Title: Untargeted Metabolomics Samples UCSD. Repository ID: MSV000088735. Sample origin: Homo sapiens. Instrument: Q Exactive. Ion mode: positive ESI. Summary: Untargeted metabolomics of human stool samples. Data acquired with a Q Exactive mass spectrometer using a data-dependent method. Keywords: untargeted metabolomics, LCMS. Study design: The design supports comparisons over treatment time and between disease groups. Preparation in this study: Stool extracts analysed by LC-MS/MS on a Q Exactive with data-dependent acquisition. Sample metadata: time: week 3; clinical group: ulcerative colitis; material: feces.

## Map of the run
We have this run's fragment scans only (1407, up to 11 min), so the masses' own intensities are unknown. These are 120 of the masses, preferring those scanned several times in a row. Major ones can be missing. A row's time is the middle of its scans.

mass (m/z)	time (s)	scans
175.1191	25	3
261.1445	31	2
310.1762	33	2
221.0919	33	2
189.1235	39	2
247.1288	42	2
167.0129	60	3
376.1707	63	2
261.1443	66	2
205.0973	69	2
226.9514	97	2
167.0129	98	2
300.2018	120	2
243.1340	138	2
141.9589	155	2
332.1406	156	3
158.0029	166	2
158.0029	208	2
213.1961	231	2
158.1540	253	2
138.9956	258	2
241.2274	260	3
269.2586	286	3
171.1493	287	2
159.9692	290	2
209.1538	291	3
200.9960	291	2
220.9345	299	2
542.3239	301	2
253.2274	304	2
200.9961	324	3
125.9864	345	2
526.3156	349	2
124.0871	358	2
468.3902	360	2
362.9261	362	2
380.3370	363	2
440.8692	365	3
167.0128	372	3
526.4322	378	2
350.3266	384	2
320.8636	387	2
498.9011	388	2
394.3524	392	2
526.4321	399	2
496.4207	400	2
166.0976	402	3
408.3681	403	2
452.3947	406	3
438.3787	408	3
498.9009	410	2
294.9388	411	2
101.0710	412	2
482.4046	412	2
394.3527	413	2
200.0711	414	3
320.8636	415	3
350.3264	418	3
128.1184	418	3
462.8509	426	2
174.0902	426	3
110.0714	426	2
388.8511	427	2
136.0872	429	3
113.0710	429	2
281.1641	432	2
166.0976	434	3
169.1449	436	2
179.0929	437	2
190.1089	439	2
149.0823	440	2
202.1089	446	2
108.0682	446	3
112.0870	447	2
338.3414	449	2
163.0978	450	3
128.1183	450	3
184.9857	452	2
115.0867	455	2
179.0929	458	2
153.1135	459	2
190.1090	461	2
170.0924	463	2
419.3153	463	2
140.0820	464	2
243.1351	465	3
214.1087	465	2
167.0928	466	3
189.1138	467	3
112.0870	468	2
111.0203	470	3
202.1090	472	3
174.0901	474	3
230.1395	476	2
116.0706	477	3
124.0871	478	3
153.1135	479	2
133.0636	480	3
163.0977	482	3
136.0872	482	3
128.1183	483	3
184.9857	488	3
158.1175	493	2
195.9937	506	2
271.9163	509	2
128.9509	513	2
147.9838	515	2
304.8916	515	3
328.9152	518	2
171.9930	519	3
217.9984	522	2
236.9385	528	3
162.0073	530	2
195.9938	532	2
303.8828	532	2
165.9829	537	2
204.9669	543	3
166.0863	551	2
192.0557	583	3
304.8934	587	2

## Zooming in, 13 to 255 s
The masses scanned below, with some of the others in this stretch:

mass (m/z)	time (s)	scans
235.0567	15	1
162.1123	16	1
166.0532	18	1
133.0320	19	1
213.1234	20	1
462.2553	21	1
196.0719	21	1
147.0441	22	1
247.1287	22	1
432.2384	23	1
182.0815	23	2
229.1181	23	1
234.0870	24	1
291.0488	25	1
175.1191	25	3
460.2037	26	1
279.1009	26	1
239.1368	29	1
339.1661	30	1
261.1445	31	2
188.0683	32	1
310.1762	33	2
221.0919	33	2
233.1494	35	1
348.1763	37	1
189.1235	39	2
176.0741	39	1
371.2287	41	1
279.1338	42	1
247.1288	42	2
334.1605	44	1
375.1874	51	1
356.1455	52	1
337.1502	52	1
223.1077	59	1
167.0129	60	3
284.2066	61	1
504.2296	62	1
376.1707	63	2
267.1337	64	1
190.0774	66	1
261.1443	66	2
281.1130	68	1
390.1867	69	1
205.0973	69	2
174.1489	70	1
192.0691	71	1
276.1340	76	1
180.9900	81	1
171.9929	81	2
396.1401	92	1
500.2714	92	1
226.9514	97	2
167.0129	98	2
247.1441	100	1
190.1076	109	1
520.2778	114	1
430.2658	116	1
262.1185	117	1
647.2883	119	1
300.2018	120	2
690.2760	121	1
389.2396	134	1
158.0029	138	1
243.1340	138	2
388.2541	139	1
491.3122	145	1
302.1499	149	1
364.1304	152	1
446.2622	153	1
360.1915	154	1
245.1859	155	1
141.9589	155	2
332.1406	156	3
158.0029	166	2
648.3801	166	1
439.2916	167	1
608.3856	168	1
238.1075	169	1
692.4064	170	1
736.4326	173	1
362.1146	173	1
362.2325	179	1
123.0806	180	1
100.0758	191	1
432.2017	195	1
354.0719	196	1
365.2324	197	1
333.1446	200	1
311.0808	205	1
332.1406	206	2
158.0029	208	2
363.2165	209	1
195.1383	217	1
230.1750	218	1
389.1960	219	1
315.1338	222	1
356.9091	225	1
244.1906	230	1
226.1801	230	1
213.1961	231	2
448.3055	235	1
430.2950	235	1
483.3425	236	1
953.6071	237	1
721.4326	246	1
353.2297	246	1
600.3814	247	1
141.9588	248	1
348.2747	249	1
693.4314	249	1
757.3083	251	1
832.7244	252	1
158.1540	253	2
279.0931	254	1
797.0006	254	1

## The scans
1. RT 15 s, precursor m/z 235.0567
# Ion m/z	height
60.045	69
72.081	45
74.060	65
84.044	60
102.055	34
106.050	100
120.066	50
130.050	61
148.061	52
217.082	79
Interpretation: Tentative composition C6H13KN4NaO2+. This ion alone may not settle the call.
Peaks: 60.045 = C2H6NO+; 72.081 = C4H10N+; 74.060 = C3H8NO+; 84.044 = C4H6NO+; 102.055 = C4H8NO2+

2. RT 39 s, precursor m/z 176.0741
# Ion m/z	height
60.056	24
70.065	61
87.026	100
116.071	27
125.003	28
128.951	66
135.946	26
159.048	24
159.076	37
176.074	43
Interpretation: Tentative composition C7H14NO2S+.
Peaks: 70.065 = C4H8N+; 87.026 = C4H7S+ (loss of C3H7NO2); 116.071 = C5H10NO2+ (loss of C2H4S); 159.048 = C7H11O2S+ (loss of NH3); 176.074 = precursor
Structure candidates for C7H13NO2S [M+H]+, most likely first: 2,5,5-trimethylthiazolidine-4-carboxylic acid, CC1NC(C(=O)O)C(C)(C)S1: 45%; not listed: 55%

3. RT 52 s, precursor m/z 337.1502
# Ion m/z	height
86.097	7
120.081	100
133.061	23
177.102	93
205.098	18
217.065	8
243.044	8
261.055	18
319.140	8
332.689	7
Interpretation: [M+H]+ of C15H20N4O5; a weak lead is NCC(=O)NC(Cc1ccccc1)C(=O)NCC(=O)NCC(=O)O or something close to it. Likely class: Polypeptides.
Peaks: 86.097 = C5H12N+; 120.081 = C8H10N+; 133.061 = C4H9N2O3+; 177.102 = C10H13N2O+; 205.098 = C11H13N2O2+; 319.140 = C15H19N4O4+ (loss of H2O)

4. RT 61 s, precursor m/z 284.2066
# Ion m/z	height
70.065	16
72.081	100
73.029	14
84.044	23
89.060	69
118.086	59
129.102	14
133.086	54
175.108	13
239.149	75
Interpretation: The ion is C12H30NO6+. Likely class: Organooxygen compounds. A better scan would help confirm this.
Peaks: 73.029 = C3H5O2+; 89.060 = C4H9O2+; 133.086 = C6H13O3+; 239.149 = C10H23O6+ (loss of C2H7N)

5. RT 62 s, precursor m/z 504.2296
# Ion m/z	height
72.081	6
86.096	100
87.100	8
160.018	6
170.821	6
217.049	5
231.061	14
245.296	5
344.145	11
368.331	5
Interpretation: Likely formula C20H33N5O10 ([M+H]+, ion C20H34N5O10+). A better scan would help confirm this.
Peaks: 72.081 = C4H10N+; 86.096 = C5H12N+; 217.049 = C12H9O4+; 231.061 = C8H11N2O6+; 344.145 = C14H22N3O7+

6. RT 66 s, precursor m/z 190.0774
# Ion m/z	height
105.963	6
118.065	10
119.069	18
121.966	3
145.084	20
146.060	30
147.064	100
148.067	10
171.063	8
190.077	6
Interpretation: Reads as siloxane background ion.

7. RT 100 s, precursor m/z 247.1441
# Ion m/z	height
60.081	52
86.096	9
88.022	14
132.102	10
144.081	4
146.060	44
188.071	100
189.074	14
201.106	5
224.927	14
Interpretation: Likely Hypaphorine, C[N+](C)(C)C(Cc1c[nH]c2ccccc12)C(=O)O (C14H19N2O2, [M]+). Likely class: Carboxylic acids and derivatives.
Peaks: 60.081 = C3H10N+ protonated trimethylamine; 86.096 = C5H12N+; 132.102 = C6H14NO2+; 144.081 = C10H10N+; 146.060 = C9H8NO+; 188.071 = C11H10NO2+ (loss of C3H9N)
Structure candidates for C14H19N2O2 [M]+, most likely first: Hypaphorine, C[N+](C)(C)C(Cc1c[nH]c2ccccc12)C(=O)O: 88%; not listed: 12%

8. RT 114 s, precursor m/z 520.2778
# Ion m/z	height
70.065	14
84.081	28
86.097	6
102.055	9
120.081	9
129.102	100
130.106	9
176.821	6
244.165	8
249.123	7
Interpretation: Fragments with one fitting formula: 129.102 C6H13N2O+, 120.081 C8H10N+, 102.055 C4H8NO2+, 86.097 C5H12N+, 84.081 C5H10N+, 70.065 C4H8N+. No formula scored well. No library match.

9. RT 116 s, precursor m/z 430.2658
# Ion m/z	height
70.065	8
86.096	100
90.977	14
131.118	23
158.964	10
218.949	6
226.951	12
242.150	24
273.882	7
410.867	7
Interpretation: Likely formula C19H35N5O6 ([M+H]+, ion C19H36N5O6+). Likely class: Carboxylic acids and derivatives. A better scan would help confirm this.
Peaks: 70.065 = C4H8N+; 86.096 = C5H12N+; 131.118 = C6H15N2O+; 242.150 = C11H20N3O3+
Structure candidates for C19H35N5O6 [M+H]+, most likely first: CC(C)CC(N)C(=O)NC(CCC(N)=O)C(=O)NC(C)C(=O)NC(C(=O)O)C(C)C: 21%; CCC(C)C(N)C(=O)NC(CCC(N)=O)C(=O)NC(C)C(=O)NC(C(=O)O)C(C)C (in silico): 13%; not listed: 66%

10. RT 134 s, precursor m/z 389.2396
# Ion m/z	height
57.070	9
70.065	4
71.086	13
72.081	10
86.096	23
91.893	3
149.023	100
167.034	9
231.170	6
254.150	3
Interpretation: Likely formula C17H32N4O6 ([M+H]+, ion C17H33N4O6+). A better scan would help confirm this.
Peaks: 57.070 = C4H9+; 70.065 = C4H8N+; 71.086 = C5H11+; 72.081 = C4H10N+; 86.096 = C5H12N+; 149.023 = C8H5O3+; 167.034 = C8H7O4+; 231.170 = C11H23N2O3+

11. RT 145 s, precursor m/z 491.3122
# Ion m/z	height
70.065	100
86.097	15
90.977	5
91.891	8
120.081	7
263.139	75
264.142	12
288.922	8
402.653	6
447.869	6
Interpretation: Fragments with one fitting formula: 120.081 C8H10N+, 86.097 C5H12N+, 70.065 C4H8N+. Tentative formulas, best first: C27H43N2O6+, score 0.14. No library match.

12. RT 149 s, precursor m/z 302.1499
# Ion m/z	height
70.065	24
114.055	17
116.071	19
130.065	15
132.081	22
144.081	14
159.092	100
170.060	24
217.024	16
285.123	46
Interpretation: Level 3: C16H19N3O3 | [M+H]+ | trp-pro or isomer | C1CCN(C(=O)C(N)Cc2c[nH]c3ccccc23)C1C(=O)O. Compound class: Organic acids and derivatives / Carboxylic acids and derivatives.
Peaks: 132.081 = C9H10N+; 144.081 = C10H10N+; 159.092 = C10H11N2+; 170.060 = C11H8NO+; 285.123 = C16H17N2O3+ (loss of NH3)

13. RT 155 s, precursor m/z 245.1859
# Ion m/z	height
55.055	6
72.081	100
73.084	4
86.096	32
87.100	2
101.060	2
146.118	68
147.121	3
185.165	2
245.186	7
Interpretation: Likely formula C12H24N2O3 ([M+H]+, ion C12H25N2O3+). Likely class: Carboxylic acids and derivatives.
Peaks: 55.055 = C4H7+; 72.081 = C4H10N+; 86.096 = C5H12N+; 146.118 = C7H16NO2+ (loss of C5H9NO); 245.186 = precursor

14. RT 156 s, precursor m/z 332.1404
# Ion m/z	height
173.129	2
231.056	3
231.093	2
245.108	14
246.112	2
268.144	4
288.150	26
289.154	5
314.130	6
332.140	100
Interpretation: Likely formula C17H18FN3O3 ([M+H]+, ion C17H19FN3O3+). Likely class: Quinolines and derivatives.
Peaks: 231.056 = C12H8FN2O2+; 268.144 = C16H18N3O+ (loss of CHFO2); 288.150 = C16H19FN3O+ (loss of CO2); 314.130 = C17H17FN3O2+ (loss of H2O); 332.140 = precursor

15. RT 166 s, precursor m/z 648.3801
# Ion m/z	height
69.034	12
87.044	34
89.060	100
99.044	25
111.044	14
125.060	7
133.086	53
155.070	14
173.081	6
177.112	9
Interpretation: Likely formula C28H54O15 ([M+NH4]+, ion C28H58NO15+).
Peaks: 69.034 = C4H5O+; 87.044 = C4H7O2+; 89.060 = C4H9O2+; 99.044 = C5H7O2+; 111.044 = C6H7O2+; 125.060 = C7H9O2+; 133.086 = C6H13O3+; 155.070 = C8H11O3+; 173.081 = C8H13O4+; 177.112 = C8H17O4+
Structure candidates for C28H54O15 [M+NH4]+, most likely first: OCCOCCOCCOCCOCCOCCOC1COC2C(OCCOCCOCCOCCOCCO)COC12 (in silico): 14%; not listed: 86%

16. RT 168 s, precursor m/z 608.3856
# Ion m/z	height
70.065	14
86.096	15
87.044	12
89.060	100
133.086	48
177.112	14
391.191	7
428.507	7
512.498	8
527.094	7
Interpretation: C26H54O14, seen as [M+NH4]+; assigned to HO-PEG13-OH, OCCOCCOCCOCCOCCOCCOCCOCCOCCOCCOCCOCCOCCO. Likely class: Organooxygen compounds.
Peaks: 87.044 = C4H7O2+; 89.060 = C4H9O2+; 133.086 = C6H13O3+; 177.112 = C8H17O4+
Structure candidates for C26H54O14 [M+NH4]+, most likely first: HO-PEG13-OH, OCCOCCOCCOCCOCCOCCOCCOCCOCCOCCOCCOCCOCCO: 92%; not listed: 8%

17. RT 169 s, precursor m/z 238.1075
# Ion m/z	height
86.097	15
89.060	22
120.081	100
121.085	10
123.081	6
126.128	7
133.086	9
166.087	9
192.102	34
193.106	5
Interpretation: Likely formula C12H15NO4 ([M+H]+, ion C12H16NO4+). Likely class: Carboxylic acids and derivatives.
Peaks: 86.097 = C5H12N+; 89.060 = C4H9O2+; 120.081 = C8H10N+; 123.081 = C8H11O+; 133.086 = C6H13O3+; 166.087 = C9H12NO2+ (loss of C3H4O2); 192.102 = C11H14NO2+ (loss of CH2O2)
Structure candidates for C12H15NO4 [M+H]+, most likely first: N-lactoyl-phenylalanine, CC(O)C(=O)NC(Cc1ccccc1)C(=O)O: 24%; not listed: 76%

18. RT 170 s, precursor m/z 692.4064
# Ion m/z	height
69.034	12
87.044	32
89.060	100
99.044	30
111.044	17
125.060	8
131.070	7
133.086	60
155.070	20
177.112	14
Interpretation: Likely formula C30H58O16 ([M+NH4]+, ion C30H62NO16+).
Peaks: 69.034 = C4H5O+; 87.044 = C4H7O2+; 89.060 = C4H9O2+; 99.044 = C5H7O2+; 111.044 = C6H7O2+; 125.060 = C7H9O2+; 131.070 = C6H11O3+; 133.086 = C6H13O3+; 155.070 = C8H11O3+; 177.112 = C8H17O4+

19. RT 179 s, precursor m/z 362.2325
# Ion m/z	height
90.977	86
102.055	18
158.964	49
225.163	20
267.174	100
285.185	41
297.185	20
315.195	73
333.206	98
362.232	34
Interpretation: The ion is C21H32NO4+.
Peaks: 102.055 = C4H8NO2+; 225.163 = C17H21+; 267.174 = C19H23O+; 285.185 = C19H25O2+ (loss of C2H7NO2); 297.185 = C20H25O2+; 315.195 = C20H27O3+ (loss of CH5NO); 333.206 = C20H29O4+ (loss of CH3N); 362.232 = precursor
Structure candidates for C21H28O4 [M+NH4]+, most likely first: 21-Deoxycortisone, CC(=O)C1(O)CCC2C3CCC4=CC(=O)CCC4(C)C3C(=O)CC21C: 11%; CC(=O)OC1CCC2(C)CCC3C(C(=O)CC4=CC(=O)CCC43C)C12: 5%; not listed: 84%

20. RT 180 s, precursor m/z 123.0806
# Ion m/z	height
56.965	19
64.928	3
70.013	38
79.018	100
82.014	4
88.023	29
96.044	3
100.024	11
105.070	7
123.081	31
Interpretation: Likely formula C8H10O ([M+H]+, ion C8H11O+).
Peaks: 79.018 = C5H3O+ (loss of C3H8); 105.070 = C8H9+ (loss of H2O); 123.081 = precursor

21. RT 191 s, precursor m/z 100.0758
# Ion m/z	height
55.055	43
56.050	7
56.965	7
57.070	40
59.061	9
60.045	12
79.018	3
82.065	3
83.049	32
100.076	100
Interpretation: The ion is C5H10NO+.
Peaks: 55.055 = C4H7+ (loss of CH3NO); 56.050 = C3H6N+ (loss of C2H4O); 57.070 = C4H9+ (loss of HNCO); 60.045 = C2H6NO+ (loss of C3H4); 82.065 = C5H8N+ (loss of H2O); 83.049 = C5H7O+ (loss of NH3); 100.076 = precursor

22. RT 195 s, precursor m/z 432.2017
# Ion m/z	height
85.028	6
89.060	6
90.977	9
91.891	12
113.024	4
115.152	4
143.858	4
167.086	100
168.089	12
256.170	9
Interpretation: Fragments with one fitting formula: 89.060 C4H9O2+, 85.028 C4H5O2+. Tentative formulas, best first: C23H30NO7+, score 0.44. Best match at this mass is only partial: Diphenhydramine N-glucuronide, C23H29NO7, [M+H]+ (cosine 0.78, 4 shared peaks).

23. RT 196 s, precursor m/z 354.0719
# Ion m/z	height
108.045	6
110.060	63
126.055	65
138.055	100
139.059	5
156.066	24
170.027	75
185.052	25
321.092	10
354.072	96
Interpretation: Formula C15H13F2N3O3S, ion [M+H]+. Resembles 4'-O-Demethyl pantoprazole sulfide (COc1c(CSc2nc3ccc(OC(F)F)cc3[nH]2)[nH]ccc1=O) but not peak for peak; possibly an isomer.
Peaks: 108.045 = C6H6NO+; 110.060 = C6H8NO+; 170.027 = C7H8NO2S+; 185.052 = C8H7F2N2O+; 354.072 = precursor

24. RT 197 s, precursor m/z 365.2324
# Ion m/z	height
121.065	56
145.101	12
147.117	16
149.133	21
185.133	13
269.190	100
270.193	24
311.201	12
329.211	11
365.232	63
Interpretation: Likely formula C21H32O5 ([M+H]+, ion C21H33O5+). Likely class: Steroids and steroid derivatives.
Peaks: 121.065 = C8H9O+; 145.101 = C11H13+; 147.117 = C11H15+; 149.133 = C11H17+; 185.133 = C14H17+; 269.190 = C19H25O+; 311.201 = C21H27O2+ (loss of 3 H2O); 329.211 = C21H29O3+ (loss of 2 H2O); 365.232 = precursor
Structure candidates for C21H32O5 [M+H]+, most likely first: 20alpha-Dihydrocortisol, CC12CCC(=O)C=C1CCC1C2C(O)CC2(C)C1CCC2(O)C(O)CO: 46%; CC12C(=CC(=O)CC1O)CCC1C2CCC2(C)C1CCC2(O)C(O)CO: 8%; not listed: 46%

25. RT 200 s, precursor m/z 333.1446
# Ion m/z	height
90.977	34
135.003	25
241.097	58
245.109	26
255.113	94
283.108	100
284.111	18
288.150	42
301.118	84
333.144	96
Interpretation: Likely formula C17H20N2O5 ([M+H]+, ion C17H21N2O5+).
Peaks: 135.003 = C2H3N2O5+; 241.097 = C14H13N2O2+ (loss of C3H8O3); 255.113 = C15H15N2O2+ (loss of C2H6O3); 283.108 = C16H15N2O3+; 301.118 = C16H17N2O4+ (loss of CH4O); 333.144 = precursor

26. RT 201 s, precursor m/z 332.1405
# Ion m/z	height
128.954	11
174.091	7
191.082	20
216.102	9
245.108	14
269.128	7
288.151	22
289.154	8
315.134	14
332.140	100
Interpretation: Likely formula C17H18FN3O3 ([M+H]+, ion C17H19FN3O3+). Likely class: Quinolines and derivatives.
Peaks: 174.091 = C11H12NO+; 191.082 = C10H11N2O2+; 216.102 = C13H14NO2+; 269.128 = C16H17N2O2+ (loss of CH2FNO); 288.151 = C16H19FN3O+ (loss of CO2); 332.140 = precursor

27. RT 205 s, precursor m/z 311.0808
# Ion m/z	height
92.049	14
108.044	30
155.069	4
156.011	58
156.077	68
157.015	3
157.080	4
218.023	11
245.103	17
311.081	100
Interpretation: Neutral formula C12H14N4O4S ([M+H]+); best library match Sulfadimethoxine, SMILES n1c(OC)cc(NS(=O)(=O)c2ccc(N)cc2)nc1OC. Alternative with the same formula: Sulfadoxine (COc1ncnc(NS(=O)(=O)c2ccc(N)cc2)c1OC). Belongs to Benzene and substituted derivatives.
Peaks: 92.049 = C6H6N+; 108.044 = C6H6NO+; 156.011 = C6H6NO2S+; 156.077 = C6H10N3O2+; 218.023 = C6H8N3O4S+ (loss of C6H7N); 245.103 = C12H13N4O2+ (loss of H2O2S); 311.081 = precursor

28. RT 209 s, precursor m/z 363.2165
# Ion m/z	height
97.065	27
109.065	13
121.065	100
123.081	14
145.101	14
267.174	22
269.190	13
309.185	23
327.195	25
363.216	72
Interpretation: Putatively Hydrocortisone (C21H30O5, [M+H]+): CC12CCC(=O)C=C1CCC1C2C(O)CC2(C)C1CCC2(O)C(=O)CO. Class: Lipids and lipid-like molecules / Steroids and steroid derivatives.
Peaks: 97.065 = C6H9O+; 109.065 = C7H9O+; 121.065 = C8H9O+; 123.081 = C8H11O+; 145.101 = C11H13+; 267.174 = C19H23O+; 269.190 = C19H25O+ (loss of C2H6O4); 309.185 = C21H25O2+ (loss of 3 H2O); 327.195 = C21H27O3+ (loss of 2 H2O); 363.216 = precursor

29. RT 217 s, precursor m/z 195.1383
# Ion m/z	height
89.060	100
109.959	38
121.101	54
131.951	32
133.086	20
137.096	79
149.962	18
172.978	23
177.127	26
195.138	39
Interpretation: Likely formula C12H18O2 ([M+H]+, ion C12H19O2+).
Peaks: 121.101 = C9H13+ (loss of C3H6O2); 137.096 = C9H13O+ (loss of C3H6O); 177.127 = C12H17O+ (loss of H2O); 195.138 = precursor

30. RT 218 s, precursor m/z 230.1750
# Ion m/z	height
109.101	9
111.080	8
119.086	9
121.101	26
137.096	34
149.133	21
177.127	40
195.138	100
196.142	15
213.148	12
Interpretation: Likely formula C12H20O3 ([M+NH4]+, ion C12H24NO3+). Likely class: Lactones.
Peaks: 109.101 = C8H13+; 111.080 = C7H11O+; 119.086 = C9H11+; 121.101 = C9H13+; 137.096 = C9H13O+; 149.133 = C11H17+; 177.127 = C12H17O+ (loss of 2 H2O + NH3); 195.138 = C12H19O2+ (loss of H2O + NH3); 213.148 = C12H21O3+ (loss of NH3)

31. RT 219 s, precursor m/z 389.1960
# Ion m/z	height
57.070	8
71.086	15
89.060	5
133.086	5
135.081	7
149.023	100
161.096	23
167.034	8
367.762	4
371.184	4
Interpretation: The ion is C22H29O6+. Likely class: Steroids and steroid derivatives. A better scan would help confirm this.
Peaks: 57.070 = C4H9+; 71.086 = C5H11+; 135.081 = C9H11O+; 149.023 = C8H5O3+; 161.096 = C11H13O+; 167.034 = C8H7O4+

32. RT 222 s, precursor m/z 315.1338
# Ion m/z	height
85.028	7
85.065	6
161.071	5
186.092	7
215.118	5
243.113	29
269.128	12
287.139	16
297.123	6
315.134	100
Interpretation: The ion is C17H19N2O4+.
Peaks: 85.028 = C4H5O2+; 85.065 = C5H9O+; 161.071 = C9H9N2O+; 186.092 = C12H12NO+; 215.118 = C13H15N2O+; 243.113 = C14H15N2O2+ (loss of C3H4O2); 269.128 = C16H17N2O2+ (loss of CH2O2); 287.139 = C16H19N2O3+ (loss of CO); 297.123 = C17H17N2O3+ (loss of H2O); 315.134 = precursor

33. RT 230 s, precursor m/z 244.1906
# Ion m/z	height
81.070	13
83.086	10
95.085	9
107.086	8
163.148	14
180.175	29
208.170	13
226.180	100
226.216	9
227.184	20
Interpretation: Likely formula C13H25NO3 ([M+H]+, ion C13H26NO3+). Likely class: Fatty Acyls.
Peaks: 81.070 = C6H9+; 83.086 = C6H11+; 95.085 = C7H11+; 107.086 = C8H11+; 163.148 = C12H19+; 180.175 = C12H22N+ (loss of CH2O2 + H2O); 208.170 = C13H22NO+ (loss of 2 H2O); 226.180 = C13H24NO2+ (loss of H2O)
Structure candidates for C13H25NO3 [M+H]+, most likely first: 13-amino-13-oxotridecanoic acid, NC(=O)CCCCCCCCCCCC(=O)O (in silico): 21%; not listed: 79%

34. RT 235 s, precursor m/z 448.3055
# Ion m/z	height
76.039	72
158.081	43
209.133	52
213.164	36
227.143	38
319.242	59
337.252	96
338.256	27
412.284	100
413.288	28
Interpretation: glycocholic acid, C26H43NO6, [M+H-H2O]+, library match (level 2). SMILES CC(CCC(=O)NCC(=O)O)C1CCC2C3C(O)CC4CC(O)CCC4(C)C3CC(O)C12C. Compound class: Lipids and lipid-like molecules / Steroids and steroid derivatives.
Peaks: 76.039 = C2H6NO2+; 158.081 = C7H12NO3+; 209.133 = C16H17+; 213.164 = C16H21+; 227.143 = C16H19O+; 319.242 = C24H31+; 337.252 = C24H33O+; 412.284 = C26H38NO3+ (loss of 2 H2O)

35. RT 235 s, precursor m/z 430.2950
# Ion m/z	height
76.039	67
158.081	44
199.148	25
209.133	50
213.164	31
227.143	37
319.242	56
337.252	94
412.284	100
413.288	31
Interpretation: Elutes with scan 34, and the two masses fit one molecule, C26H43NO6, as [M+H-H2O]+ there and [M+H-2H2O]+ here. That would make the ion C26H40NO4+.
Peaks: 76.039 = C2H6NO2+; 158.081 = C7H12NO3+; 199.148 = C15H19+; 209.133 = C16H17+; 213.164 = C16H21+; 227.143 = C16H19O+; 319.242 = C24H31+; 337.252 = C24H33O+ (loss of C2H7NO3); 412.284 = C26H38NO3+ (loss of H2O)

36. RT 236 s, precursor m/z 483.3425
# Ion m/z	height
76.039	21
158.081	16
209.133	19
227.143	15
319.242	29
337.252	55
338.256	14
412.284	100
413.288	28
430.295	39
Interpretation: Elutes with scan 34, and the two masses fit one molecule, C26H43NO6, as [M+H-H2O]+ there and [M+NH4]+ here. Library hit: glycocholic acid; C26H43NO6; [M+NH4]+; CC(CCC(=O)NCC(=O)O)C1CCC2C3C(O)CC4CC(O)CCC4(C)C3CC(O)C12C. Compound class: Steroids and steroid derivatives.
Peaks: 76.039 = C2H6NO2+; 158.081 = C7H12NO3+; 209.133 = C16H17+; 227.143 = C16H19O+; 319.242 = C24H31+; 337.252 = C24H33O+; 412.284 = C26H38NO3+; 430.295 = C26H40NO4+ (loss of 2 H2O + NH3)

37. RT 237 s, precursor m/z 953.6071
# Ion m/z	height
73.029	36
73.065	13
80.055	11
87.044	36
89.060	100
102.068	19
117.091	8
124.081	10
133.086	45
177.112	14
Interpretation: [2M+Na]+ of C26H43NO6; best candidate, uncertain: glycocholic acid, CC(CCC(=O)NCC(=O)O)C1CCC2C3C(O)CC4CC(O)CCC4(C)C3CC(O)C12C. Likely class: Steroids and steroid derivatives. This ion alone may not settle the call.
Peaks: 73.029 = C3H5O2+; 73.065 = C4H9O+; 87.044 = C4H7O2+; 117.091 = C6H13O2+

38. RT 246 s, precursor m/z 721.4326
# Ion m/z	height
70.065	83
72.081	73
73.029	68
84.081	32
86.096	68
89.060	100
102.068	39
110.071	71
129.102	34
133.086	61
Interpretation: Fragments with one fitting formula: 133.086 C6H13O3+, 129.102 C6H13N2O+, 110.071 C5H8N3+, 89.060 C4H9O2+, 86.096 C5H12N+, 84.081 C5H10N+, 73.029 C3H5O2+, 72.081 C4H10N+, 70.065 C4H8N+. No formula scored well. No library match.

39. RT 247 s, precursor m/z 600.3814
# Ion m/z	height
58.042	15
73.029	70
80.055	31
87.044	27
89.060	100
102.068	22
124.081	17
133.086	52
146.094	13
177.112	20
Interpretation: Fragments with one fitting formula: 133.086 C6H13O3+, 89.060 C4H9O2+, 87.044 C4H7O2+, 73.029 C3H5O2+. No formula scored well. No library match.

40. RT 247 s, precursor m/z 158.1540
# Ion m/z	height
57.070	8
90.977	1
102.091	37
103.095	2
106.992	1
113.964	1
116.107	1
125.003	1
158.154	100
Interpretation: Likely formula C9H19NO ([M+H]+, ion C9H20NO+).
Peaks: 57.070 = C4H9+; 102.091 = C5H12NO+ (loss of C4H8); 158.154 = precursor

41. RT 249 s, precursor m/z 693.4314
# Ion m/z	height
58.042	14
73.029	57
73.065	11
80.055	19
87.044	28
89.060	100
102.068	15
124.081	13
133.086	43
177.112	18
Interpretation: Fragments with one fitting formula: 133.086 C6H13O3+, 89.060 C4H9O2+, 87.044 C4H7O2+, 73.065 C4H9O+, 73.029 C3H5O2+. No formula scored well. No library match.

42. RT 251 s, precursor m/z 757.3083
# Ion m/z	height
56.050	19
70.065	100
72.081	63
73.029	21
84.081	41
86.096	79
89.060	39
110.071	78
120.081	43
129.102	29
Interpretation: Fragments with one fitting formula: 129.102 C6H13N2O+, 120.081 C8H10N+, 110.071 C5H8N3+, 89.060 C4H9O2+, 86.096 C5H12N+, 84.081 C5H10N+, 73.029 C3H5O2+, 72.081 C4H10N+, 70.065 C4H8N+. No formula scored well. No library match.

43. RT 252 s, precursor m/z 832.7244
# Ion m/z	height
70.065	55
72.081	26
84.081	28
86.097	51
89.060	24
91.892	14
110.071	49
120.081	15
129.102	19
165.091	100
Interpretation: Fragments with one fitting formula: 165.091 C10H13O2+, 129.102 C6H13N2O+, 120.081 C8H10N+, 110.071 C5H8N3+, 89.060 C4H9O2+, 86.097 C5H12N+, 84.081 C5H10N+, 72.081 C4H10N+, 70.065 C4H8N+. No formula scored well. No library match.

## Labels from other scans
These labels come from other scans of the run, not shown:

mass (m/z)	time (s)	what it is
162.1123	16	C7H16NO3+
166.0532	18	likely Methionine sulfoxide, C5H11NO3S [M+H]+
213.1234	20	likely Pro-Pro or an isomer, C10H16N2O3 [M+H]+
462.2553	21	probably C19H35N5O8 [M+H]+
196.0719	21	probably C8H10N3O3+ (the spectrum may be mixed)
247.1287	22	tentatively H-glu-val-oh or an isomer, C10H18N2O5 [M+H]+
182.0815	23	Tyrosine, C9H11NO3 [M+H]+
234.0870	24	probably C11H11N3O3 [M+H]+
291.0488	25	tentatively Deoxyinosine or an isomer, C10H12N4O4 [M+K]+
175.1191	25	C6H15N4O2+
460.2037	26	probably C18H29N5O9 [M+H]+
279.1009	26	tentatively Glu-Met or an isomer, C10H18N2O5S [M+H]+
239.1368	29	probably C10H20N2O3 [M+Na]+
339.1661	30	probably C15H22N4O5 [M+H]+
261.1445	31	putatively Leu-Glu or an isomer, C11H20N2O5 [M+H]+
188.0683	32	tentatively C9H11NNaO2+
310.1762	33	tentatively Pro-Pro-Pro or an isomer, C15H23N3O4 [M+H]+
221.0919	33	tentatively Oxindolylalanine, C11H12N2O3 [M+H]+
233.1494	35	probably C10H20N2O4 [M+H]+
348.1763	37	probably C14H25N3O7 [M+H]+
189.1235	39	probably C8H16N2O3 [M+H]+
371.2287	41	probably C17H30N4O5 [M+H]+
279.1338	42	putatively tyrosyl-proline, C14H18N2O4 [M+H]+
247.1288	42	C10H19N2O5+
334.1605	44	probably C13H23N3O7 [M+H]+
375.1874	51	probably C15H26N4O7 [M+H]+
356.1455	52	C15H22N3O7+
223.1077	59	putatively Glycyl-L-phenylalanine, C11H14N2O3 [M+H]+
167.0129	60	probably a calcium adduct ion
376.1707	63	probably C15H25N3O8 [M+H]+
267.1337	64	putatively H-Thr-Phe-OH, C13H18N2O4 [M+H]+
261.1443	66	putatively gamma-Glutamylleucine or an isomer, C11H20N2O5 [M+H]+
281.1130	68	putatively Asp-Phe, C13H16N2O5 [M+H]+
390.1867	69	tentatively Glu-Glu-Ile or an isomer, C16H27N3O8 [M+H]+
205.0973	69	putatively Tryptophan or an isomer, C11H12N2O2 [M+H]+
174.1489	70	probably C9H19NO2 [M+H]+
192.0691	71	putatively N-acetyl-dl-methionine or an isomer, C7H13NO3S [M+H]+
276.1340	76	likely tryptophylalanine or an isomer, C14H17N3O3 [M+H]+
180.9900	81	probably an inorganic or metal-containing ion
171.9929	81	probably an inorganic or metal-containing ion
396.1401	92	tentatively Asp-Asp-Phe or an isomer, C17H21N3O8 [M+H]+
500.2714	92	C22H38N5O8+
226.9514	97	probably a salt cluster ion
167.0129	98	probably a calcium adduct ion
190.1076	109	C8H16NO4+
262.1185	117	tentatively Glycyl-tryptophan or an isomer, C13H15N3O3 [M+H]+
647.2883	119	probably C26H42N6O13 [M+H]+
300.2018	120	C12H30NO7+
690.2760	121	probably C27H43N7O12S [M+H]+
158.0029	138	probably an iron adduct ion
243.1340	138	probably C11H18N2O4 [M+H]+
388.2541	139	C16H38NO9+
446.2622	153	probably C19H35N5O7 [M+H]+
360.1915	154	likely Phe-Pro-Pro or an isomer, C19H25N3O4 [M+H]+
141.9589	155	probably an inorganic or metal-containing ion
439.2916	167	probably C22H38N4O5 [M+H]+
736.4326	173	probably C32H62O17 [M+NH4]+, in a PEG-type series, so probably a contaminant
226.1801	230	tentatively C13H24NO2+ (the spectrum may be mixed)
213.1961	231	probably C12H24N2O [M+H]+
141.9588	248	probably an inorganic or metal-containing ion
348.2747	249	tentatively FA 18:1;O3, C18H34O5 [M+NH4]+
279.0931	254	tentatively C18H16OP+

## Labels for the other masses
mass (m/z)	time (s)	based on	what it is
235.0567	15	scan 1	tentatively C6H13KN4NaO2+
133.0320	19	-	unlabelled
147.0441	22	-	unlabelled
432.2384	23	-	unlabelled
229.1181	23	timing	probably [M+H-H2O]+ of the molecule that gives 247.1287 (tentatively H-glu-val-oh or an isomer)
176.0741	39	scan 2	tentatively C7H14NO2S+
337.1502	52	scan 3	tentatively NCC(=O)NC(Cc1ccccc1)C(=O)NCC(=O)NCC(=O)O or an isomer, C15H20N4O5 [M+H]+
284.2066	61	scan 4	probably C12H30NO6+
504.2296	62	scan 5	probably C20H33N5O10 [M+H]+
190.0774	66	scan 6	probably a siloxane background ion
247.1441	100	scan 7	likely Hypaphorine, C14H19N2O2 [M]+
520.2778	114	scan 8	unlabelled
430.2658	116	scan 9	probably C19H35N5O6 [M+H]+
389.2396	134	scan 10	probably C17H32N4O6 [M+H]+
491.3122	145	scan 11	unlabelled
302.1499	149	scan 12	tentatively trp-pro or an isomer, C16H19N3O3 [M+H]+
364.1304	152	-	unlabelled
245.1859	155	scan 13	probably C12H24N2O3 [M+H]+
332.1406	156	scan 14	probably C17H18FN3O3 [M+H]+
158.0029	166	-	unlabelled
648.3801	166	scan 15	probably C28H54O15 [M+NH4]+, in a PEG-type series, so probably a contaminant
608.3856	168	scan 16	HO-PEG13-OH, C26H54O14 [M+NH4]+, usually a lab contaminant
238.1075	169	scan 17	probably C12H15NO4 [M+H]+
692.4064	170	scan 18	probably C30H58O16 [M+NH4]+, in a PEG-type series, so probably a contaminant
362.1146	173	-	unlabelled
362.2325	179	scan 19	C21H32NO4+
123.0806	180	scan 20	probably C8H10O [M+H]+
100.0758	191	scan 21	C5H10NO+
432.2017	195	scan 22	unlabelled
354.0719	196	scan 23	tentatively 4'-O-Demethyl pantoprazole sulfide or an isomer, C15H13F2N3O3S [M+H]+
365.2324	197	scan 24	probably C21H32O5 [M+H]+
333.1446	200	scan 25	probably C17H20N2O5 [M+H]+
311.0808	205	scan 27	putatively Sulfadimethoxine or an isomer, C12H14N4O4S [M+H]+, often an added standard
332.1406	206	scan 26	probably C17H18FN3O3 [M+H]+
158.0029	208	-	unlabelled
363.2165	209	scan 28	putatively Hydrocortisone, C21H30O5 [M+H]+
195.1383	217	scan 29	probably C12H18O2 [M+H]+
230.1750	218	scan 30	probably C12H20O3 [M+NH4]+
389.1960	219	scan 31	probably C22H29O6+
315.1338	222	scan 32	C17H19N2O4+
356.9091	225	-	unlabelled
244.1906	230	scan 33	probably C13H25NO3 [M+H]+
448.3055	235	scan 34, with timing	probably [M+H-H2O]+ of the molecule that gives 483.3425 (putatively glycocholic acid)
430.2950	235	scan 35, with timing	probably [M+H-2H2O]+ of the molecule that gives 483.3425 (putatively glycocholic acid)
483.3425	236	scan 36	putatively glycocholic acid, C26H43NO6 [M+NH4]+
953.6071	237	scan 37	tentatively glycocholic acid, C26H43NO6 [2M+Na]+
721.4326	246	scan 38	unlabelled
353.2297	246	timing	probably [M+Na]+ of the molecule that gives 348.2747 (tentatively FA 18:1;O3)
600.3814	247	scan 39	unlabelled
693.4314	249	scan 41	unlabelled
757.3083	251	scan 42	unlabelled
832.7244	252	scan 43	unlabelled
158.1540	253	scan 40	probably C9H19NO [M+H]+
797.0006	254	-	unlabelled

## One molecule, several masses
- At 22 s, 2 masses probably come from one molecule, tentatively H-glu-val-oh or an isomer (C10H18N2O5): 247.1287 [M+H]+ and 229.1181 [M+H-H2O]+.
- At 236 s, 3 masses probably come from one molecule, putatively glycocholic acid (C26H43NO6): 483.3425 [M+NH4]+, 448.3055 [M+H-H2O]+ and 430.2950 [M+H-2H2O]+.
- At 249 s, 2 masses probably come from one molecule, tentatively FA 18:1;O3 (C18H34O5): 348.2747 [M+NH4]+ and 353.2297 [M+Na]+.